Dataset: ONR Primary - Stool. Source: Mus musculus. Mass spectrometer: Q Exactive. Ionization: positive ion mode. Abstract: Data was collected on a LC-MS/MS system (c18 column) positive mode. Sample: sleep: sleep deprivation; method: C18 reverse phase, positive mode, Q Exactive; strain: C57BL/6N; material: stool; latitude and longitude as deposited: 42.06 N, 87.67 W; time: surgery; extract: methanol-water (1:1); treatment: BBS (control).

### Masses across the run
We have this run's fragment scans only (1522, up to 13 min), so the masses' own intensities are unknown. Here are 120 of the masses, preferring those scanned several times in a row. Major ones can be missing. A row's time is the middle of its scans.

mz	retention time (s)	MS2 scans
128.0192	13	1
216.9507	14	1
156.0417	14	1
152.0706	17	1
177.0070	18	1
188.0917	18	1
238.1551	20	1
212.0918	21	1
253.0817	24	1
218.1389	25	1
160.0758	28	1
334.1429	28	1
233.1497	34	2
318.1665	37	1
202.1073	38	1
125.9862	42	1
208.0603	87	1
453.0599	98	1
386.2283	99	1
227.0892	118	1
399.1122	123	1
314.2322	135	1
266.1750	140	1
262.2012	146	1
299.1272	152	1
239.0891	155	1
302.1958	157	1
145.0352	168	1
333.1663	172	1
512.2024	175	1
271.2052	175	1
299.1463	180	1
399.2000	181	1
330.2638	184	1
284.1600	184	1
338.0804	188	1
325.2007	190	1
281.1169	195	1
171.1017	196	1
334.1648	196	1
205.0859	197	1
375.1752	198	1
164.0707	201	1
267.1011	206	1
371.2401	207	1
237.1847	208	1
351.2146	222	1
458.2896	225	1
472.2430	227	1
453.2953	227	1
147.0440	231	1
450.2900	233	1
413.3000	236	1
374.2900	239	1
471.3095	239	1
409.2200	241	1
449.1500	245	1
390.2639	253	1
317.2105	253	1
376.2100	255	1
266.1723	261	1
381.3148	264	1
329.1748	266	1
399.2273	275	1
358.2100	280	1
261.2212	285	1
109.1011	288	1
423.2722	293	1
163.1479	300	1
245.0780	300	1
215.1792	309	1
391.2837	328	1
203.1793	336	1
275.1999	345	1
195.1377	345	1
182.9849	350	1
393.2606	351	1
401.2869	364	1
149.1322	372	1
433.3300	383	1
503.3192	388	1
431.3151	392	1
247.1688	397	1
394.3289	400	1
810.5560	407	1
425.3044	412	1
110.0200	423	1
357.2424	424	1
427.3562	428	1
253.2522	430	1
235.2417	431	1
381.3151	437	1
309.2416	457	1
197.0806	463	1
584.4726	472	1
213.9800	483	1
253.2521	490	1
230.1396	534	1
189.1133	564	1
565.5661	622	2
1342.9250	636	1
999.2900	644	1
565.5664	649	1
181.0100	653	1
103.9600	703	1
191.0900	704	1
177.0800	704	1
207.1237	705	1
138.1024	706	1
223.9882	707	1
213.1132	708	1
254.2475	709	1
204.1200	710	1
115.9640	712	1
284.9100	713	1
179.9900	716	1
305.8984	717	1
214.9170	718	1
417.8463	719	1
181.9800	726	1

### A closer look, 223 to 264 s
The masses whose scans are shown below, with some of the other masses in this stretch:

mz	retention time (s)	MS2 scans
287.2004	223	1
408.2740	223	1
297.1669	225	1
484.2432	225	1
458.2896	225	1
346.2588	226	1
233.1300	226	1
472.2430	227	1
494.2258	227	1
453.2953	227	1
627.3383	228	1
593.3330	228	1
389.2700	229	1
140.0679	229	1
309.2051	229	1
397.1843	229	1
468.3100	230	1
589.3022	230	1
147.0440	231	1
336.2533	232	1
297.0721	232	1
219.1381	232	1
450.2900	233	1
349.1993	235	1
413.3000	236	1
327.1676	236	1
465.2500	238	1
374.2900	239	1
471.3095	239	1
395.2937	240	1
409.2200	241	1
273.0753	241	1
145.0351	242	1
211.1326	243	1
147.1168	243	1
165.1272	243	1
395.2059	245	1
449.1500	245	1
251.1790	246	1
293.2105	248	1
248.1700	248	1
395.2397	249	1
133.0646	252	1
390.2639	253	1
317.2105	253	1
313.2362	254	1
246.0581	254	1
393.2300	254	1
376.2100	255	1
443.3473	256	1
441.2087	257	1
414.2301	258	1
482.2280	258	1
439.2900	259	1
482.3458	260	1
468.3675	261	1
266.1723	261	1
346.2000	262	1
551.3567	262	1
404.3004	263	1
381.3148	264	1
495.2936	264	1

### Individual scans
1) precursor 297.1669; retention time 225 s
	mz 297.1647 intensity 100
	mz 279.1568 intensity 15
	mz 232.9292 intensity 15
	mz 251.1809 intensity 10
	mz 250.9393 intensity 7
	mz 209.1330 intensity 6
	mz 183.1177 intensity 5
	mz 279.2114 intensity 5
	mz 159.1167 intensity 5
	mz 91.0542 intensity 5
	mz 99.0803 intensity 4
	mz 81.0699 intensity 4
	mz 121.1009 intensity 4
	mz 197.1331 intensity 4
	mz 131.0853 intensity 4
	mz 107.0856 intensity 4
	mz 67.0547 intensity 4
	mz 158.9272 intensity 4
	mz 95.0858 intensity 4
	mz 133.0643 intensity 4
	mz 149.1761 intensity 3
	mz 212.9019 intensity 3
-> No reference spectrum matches. Formula: undetermined. Neutral losses: H2O to 279.1568. By mass alone: 159.1167 C12H15+, 121.1009 C9H13+, 99.0803 C6H11O+, 91.0542 C7H7+, 81.0699 C6H9+. Commonly read as 91.0542 (benzyl or tropylium), though other structures fit.

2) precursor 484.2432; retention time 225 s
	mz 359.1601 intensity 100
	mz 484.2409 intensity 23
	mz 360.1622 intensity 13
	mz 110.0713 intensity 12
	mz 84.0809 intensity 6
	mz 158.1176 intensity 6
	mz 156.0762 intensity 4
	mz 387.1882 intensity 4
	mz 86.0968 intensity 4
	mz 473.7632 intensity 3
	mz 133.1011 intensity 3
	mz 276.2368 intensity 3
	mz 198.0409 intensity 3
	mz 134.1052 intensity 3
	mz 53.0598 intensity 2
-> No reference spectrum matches. Formula: undetermined. By mass alone: 158.1176 C8H16NO2+, 110.0713 C5H8N3+, 84.0809 C5H10N+.

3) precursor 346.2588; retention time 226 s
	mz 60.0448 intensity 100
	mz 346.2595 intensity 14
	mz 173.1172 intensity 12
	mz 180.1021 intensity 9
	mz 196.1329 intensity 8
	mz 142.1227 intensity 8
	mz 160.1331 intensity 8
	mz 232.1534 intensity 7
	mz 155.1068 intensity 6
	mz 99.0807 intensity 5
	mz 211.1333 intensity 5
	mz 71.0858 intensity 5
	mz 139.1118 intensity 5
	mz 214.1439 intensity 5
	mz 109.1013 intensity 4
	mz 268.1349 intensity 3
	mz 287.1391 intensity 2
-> Best ion formula, uncertain: C18H36NO5+. A better scan would help confirm this. Estimated probability 0.64.

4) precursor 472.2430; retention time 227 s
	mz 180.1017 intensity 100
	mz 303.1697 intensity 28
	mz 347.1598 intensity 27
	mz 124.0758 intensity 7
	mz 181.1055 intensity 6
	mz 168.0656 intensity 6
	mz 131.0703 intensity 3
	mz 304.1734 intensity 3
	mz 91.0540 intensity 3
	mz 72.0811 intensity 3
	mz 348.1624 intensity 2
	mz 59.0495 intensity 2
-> Best ion formula, uncertain: C25H34N3O6+. Another ion of the same compound would help confirm this. Estimated probability 0.82.

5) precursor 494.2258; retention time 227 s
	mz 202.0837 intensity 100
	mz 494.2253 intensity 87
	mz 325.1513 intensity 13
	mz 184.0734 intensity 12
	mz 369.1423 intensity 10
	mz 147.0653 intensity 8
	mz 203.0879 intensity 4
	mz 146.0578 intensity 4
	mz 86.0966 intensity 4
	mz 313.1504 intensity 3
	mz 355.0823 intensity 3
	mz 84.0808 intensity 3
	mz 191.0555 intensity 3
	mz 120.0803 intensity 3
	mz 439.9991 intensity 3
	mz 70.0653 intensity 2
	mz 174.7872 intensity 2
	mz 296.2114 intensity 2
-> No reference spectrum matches. Tentative formulas, best first: C25H33N3NaO6+, score 0.15.

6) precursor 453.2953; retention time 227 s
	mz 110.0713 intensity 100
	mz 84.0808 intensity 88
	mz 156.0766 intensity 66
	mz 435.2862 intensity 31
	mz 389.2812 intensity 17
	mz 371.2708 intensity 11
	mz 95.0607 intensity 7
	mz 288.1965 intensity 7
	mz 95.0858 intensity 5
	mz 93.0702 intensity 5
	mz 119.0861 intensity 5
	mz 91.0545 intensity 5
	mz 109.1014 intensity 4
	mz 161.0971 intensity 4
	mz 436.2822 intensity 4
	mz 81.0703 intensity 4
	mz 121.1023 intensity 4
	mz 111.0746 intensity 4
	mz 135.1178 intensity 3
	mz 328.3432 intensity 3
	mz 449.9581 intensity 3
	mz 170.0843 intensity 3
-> Best ion formula, uncertain: C24H41N2O6+. Another ion of the same compound would help confirm this.

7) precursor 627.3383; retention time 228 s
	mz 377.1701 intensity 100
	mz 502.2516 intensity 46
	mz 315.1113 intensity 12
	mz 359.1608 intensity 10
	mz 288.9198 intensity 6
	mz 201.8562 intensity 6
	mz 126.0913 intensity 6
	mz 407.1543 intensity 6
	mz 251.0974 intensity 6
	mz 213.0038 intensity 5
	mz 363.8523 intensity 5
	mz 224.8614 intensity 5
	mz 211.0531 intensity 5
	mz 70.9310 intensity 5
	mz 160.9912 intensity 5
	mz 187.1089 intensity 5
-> Likely formula C33H46N4O8 ([M+H]+, ion C33H47N4O8+). A better scan would help confirm this. Estimated probability 0.72.

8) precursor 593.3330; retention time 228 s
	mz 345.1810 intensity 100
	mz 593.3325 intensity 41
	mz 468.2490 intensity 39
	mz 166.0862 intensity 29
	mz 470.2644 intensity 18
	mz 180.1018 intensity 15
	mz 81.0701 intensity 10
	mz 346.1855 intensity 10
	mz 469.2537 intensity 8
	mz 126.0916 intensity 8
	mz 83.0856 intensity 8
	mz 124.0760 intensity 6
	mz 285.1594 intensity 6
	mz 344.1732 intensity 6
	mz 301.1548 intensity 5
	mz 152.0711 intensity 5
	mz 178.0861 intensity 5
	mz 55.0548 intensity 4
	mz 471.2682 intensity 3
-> Tentatively Urobilinogen, CCC1=C(C)C(Cc2[nH]c(Cc3[nH]c(CC4NC(=O)C(C)=C4CC)c(C)c3CCC(=O)O)c(CCC(=O)O)c2C)NC1=O (C33H44N4O6, [M+H]+). Estimated probability 0.54.
Chance of each structure for C33H44N4O6 [M+H]+: Urobilinogen, CCC1=C(C)C(Cc2[nH]c(Cc3[nH]c(CC4NC(=O)C(C)=C4CC)c(C)c3CCC(=O)O)c(CCC(=O)O)c2C)NC1=O (54%); other (46%)

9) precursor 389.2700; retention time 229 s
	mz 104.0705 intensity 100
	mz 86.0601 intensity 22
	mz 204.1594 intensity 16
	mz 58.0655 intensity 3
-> Best ion formula, uncertain: C24H37O4+. A better scan would help confirm this. Some main peaks are unassigned, so the spectrum may be mixed.

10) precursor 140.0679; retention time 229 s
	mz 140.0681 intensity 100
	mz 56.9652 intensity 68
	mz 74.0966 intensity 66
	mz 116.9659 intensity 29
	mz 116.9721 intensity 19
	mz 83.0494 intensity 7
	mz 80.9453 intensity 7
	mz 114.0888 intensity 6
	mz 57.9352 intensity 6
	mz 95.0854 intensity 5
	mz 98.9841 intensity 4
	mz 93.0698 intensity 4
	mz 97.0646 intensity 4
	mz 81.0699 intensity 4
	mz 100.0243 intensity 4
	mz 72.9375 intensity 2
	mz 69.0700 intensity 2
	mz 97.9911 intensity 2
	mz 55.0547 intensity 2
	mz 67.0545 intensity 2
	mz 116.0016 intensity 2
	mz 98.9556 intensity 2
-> Best ion formula, uncertain: C5H11NNaO2+. The call may need more than this one scan. Some main peaks are unassigned, so the spectrum may be mixed.

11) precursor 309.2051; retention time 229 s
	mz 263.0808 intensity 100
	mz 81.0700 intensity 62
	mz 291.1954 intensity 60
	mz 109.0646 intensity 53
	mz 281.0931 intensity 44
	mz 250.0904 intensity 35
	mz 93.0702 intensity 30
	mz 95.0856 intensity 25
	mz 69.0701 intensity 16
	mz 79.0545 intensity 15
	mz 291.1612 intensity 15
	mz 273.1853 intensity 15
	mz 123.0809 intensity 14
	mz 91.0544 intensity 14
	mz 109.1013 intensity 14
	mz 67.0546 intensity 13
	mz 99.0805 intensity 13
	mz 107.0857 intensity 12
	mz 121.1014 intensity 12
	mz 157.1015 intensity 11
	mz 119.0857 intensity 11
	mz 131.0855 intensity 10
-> Ion formula C18H29O4+; adduct and structure open. Estimated probability 0.96.

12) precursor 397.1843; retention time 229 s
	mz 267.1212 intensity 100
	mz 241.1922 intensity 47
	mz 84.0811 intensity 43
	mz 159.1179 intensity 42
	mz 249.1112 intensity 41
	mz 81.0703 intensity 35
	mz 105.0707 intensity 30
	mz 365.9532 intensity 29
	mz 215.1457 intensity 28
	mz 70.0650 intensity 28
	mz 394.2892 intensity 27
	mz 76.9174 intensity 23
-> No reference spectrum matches. Formula: undetermined. By mass alone: 84.0811 C5H10N+, 81.0703 C6H9+, 70.0650 C4H8N+. Commonly read as 84.0811 (lysine or pipecolate immonium), 70.0650 (proline immonium), though other structures fit.

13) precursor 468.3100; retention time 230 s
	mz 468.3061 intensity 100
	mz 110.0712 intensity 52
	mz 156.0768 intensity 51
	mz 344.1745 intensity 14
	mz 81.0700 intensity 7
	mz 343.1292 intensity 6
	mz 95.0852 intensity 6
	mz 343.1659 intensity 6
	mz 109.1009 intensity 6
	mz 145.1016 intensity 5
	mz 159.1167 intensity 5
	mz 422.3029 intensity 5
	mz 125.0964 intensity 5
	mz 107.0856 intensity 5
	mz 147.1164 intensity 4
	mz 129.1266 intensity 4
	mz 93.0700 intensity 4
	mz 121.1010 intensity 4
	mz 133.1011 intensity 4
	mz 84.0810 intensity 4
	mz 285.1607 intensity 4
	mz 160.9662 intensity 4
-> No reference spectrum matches. Formula: undetermined. By mass alone: 145.1016 C11H13+, 110.0712 C5H8N3+, 109.1009 C8H13+, 95.0852 C7H11+, 81.0700 C6H9+. Commonly read as 110.0712 (histidine immonium), though other structures fit.

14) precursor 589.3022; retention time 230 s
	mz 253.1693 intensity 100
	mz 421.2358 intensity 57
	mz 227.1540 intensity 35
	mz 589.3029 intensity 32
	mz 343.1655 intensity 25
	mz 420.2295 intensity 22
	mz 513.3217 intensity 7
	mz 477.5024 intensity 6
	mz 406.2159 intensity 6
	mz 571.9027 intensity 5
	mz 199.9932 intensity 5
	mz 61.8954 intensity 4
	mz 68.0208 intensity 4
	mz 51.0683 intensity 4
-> Best ion formula, uncertain: C33H41N4O6+. Another ion of the same compound would help confirm this. Estimated probability 0.81.

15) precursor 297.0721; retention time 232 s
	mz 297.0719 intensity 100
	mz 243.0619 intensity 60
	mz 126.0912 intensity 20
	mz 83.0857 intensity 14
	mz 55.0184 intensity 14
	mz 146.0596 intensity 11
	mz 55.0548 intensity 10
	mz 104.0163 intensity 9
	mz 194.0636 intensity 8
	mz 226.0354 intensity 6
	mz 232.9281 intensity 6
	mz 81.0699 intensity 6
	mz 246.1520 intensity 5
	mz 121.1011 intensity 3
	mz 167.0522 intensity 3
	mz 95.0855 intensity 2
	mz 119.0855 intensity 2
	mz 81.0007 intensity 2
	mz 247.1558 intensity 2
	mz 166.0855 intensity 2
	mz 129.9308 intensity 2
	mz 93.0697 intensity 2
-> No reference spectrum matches. Tentative formulas, best first: C13H17N2O2S2+, score 0.59; C12H13N2O7+, score 0.14. If right, neutral C13H16N2O2S2, [M+H]+. Assuming C13H17N2O2S2+: fragments: 243.0619 C10H15N2OS2+, 126.0912 C7H12NO+.

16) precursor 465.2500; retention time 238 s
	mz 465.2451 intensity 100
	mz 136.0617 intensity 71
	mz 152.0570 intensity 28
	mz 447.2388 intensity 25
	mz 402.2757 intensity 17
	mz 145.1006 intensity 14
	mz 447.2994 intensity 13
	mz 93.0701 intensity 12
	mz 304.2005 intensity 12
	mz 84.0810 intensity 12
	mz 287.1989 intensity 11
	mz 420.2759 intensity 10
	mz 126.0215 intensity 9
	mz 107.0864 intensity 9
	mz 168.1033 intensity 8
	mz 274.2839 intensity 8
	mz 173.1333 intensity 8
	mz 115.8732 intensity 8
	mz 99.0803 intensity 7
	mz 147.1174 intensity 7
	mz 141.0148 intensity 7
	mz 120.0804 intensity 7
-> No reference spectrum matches. Formula: undetermined. Neutral losses: H2O to 447.2388. By mass alone: 145.1006 C11H13+, 136.0617 C5H6N5+, 99.0803 C6H11O+, 93.0701 C7H9+, 84.0810 C5H10N+. Commonly read as 136.0617 (protonated adenine), 84.0810 (lysine or pipecolate immonium), though other structures fit.

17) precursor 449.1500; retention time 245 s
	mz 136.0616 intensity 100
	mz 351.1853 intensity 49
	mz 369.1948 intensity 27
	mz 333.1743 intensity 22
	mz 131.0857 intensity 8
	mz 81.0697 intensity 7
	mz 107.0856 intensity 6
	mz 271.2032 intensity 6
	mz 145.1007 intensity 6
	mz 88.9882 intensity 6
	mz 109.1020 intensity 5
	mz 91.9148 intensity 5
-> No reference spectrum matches. Formula: undetermined. Neutral losses: SO3 to 369.1948. By mass alone: 145.1007 C11H13+, 136.0616 C5H6N5+, 131.0857 C10H11+, 107.0856 C8H11+, 81.0697 C6H9+. Commonly read as 136.0616 (protonated adenine), though other structures fit.

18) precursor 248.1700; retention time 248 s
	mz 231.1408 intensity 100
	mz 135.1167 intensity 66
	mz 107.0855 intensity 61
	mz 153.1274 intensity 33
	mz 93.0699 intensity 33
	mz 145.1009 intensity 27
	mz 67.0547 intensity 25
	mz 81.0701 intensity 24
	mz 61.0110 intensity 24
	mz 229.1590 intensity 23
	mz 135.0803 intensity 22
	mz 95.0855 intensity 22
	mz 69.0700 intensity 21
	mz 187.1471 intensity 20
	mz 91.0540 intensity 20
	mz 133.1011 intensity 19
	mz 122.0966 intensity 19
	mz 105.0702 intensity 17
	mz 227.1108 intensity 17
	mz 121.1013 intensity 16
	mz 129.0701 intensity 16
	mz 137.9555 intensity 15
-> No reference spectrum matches. Formula: undetermined.

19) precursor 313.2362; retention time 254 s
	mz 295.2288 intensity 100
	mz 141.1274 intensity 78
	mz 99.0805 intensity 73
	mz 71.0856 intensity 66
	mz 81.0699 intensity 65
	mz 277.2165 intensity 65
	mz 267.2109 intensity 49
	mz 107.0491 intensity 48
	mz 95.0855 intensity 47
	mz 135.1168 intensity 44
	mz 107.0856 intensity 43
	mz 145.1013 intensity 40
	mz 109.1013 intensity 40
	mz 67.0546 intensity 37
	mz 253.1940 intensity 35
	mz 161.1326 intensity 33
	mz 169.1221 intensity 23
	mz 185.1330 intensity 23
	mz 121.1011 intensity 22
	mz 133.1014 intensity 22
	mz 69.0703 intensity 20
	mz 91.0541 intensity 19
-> Ion formula C18H33O4+; adduct and structure open. Estimated probability 1.00.

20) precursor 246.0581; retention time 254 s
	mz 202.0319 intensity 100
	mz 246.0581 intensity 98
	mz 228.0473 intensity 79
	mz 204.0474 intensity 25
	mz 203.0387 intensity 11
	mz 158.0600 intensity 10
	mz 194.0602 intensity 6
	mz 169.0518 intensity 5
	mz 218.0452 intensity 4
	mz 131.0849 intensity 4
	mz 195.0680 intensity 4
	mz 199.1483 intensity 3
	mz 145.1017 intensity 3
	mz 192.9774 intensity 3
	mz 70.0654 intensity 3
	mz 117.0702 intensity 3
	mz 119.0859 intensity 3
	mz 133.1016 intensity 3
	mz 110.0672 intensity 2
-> Likely formula C13H11NO2S ([M+H]+, ion C13H12NO2S+). Estimated probability 0.85.

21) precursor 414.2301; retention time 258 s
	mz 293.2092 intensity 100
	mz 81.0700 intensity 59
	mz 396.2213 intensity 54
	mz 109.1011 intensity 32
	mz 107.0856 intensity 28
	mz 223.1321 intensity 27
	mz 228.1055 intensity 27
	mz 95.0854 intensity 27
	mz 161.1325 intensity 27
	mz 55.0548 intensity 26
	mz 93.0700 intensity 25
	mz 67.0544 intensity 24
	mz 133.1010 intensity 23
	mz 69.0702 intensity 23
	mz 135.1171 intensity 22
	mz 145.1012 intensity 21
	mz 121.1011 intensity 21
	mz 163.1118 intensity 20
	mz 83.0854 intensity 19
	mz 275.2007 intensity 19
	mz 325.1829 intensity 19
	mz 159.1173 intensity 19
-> Best ion formula, uncertain: C21H36NO5S+. Estimated probability 0.87.

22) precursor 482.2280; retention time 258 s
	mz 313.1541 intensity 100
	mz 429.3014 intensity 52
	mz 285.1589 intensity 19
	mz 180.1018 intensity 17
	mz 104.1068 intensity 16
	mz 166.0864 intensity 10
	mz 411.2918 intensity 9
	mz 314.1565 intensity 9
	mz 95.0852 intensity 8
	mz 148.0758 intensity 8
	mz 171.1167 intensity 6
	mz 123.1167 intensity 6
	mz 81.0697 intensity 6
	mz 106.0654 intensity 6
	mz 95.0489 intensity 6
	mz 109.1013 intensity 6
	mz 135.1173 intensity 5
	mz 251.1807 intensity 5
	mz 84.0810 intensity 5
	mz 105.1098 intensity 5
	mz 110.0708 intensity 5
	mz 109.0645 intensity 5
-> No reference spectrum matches. Formula: undetermined. By mass alone: 171.1167 C13H15+, 123.1167 C9H15+, 104.1068 C5H14NO+, 95.0852 C7H11+, 81.0697 C6H9+. Commonly read as 104.1068 (choline), though other structures fit.

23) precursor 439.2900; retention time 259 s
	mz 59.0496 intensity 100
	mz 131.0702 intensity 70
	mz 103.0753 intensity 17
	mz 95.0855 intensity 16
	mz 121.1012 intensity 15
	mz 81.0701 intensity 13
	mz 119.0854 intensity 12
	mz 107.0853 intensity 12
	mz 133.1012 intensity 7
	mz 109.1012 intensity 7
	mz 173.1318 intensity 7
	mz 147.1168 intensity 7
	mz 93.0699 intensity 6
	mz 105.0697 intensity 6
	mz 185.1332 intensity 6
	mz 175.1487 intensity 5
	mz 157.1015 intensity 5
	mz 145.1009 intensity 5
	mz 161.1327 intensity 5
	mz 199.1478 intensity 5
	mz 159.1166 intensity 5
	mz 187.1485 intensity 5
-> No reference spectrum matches. Tentative formulas, best first: C21H43O9+, score 0.78. If right, neutral C21H42O9, [M+H]+. By mass alone: 131.0702 C6H11O3+, 121.1012 C9H13+, 103.0753 C5H11O2+, 95.0855 C7H11+, 59.0496 C3H7O+.

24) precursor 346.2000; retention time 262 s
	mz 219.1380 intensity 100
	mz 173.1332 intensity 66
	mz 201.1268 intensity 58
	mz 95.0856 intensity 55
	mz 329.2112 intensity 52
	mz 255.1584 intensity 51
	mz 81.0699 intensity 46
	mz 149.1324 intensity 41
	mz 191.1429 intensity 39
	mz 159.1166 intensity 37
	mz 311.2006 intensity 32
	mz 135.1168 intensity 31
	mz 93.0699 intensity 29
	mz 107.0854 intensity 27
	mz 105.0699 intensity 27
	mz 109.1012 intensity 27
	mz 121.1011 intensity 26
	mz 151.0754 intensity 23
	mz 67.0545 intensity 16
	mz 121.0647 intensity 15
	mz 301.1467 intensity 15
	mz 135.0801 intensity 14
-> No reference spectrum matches. Tentative formulas, best first: C20H28NO4+, score 0.72. By mass alone: 173.1332 C13H17+, 159.1166 C12H15+, 149.1324 C11H17+, 95.0856 C7H11+, 81.0699 C6H9+.

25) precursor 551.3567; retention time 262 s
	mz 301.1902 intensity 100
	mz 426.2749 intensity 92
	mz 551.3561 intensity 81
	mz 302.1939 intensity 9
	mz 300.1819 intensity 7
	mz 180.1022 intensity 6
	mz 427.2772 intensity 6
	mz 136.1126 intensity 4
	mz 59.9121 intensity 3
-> Peaks explained: 426.2749 C25H36N3O3+, 301.1902 C18H25N2O2+. Best ion formula, uncertain: C32H47N4O4+. Estimated probability 0.50.

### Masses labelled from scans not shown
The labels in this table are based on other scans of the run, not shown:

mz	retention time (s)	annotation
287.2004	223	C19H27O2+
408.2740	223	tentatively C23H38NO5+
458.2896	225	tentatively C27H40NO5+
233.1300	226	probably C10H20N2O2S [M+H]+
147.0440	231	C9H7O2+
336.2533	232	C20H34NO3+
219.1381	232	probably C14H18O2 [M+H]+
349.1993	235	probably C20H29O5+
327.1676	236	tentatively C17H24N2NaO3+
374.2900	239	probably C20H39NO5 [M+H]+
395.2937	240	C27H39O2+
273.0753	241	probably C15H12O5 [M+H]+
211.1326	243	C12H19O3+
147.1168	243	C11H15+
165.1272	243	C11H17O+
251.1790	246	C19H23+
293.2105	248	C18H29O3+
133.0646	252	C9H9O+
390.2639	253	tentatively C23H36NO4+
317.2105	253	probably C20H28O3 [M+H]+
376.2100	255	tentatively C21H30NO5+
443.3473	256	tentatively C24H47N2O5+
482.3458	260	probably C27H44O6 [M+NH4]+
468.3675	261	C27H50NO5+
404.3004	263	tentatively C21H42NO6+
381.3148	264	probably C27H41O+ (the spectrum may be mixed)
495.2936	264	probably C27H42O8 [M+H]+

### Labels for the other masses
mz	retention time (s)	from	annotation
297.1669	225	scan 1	unknown
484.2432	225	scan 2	unknown
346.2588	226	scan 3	tentatively C18H36NO5+
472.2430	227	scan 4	tentatively C25H34N3O6+
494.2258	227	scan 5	unknown
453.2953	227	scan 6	tentatively C24H41N2O6+
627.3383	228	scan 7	probably C33H46N4O8 [M+H]+
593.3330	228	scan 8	tentatively Urobilinogen, C33H44N4O6 [M+H]+
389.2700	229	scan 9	tentatively C24H37O4+ (the spectrum may be mixed)
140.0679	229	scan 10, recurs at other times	tentatively C5H11NNaO2+ (the spectrum may be mixed) (perhaps background, or a peak's tail)
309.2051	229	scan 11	C18H29O4+
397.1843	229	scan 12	unknown
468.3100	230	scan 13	unknown
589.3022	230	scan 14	tentatively C33H41N4O6+
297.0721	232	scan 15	unknown
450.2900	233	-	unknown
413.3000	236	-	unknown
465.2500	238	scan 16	unknown
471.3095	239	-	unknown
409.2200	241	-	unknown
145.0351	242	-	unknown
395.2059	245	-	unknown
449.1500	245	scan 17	unknown
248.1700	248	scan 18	unknown
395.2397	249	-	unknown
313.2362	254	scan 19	C18H33O4+
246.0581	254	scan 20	probably C13H11NO2S [M+H]+
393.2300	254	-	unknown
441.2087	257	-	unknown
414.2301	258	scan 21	tentatively C21H36NO5S+
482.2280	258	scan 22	unknown
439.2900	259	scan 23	unknown
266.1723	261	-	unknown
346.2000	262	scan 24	unknown
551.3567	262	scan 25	tentatively C32H47N4O4+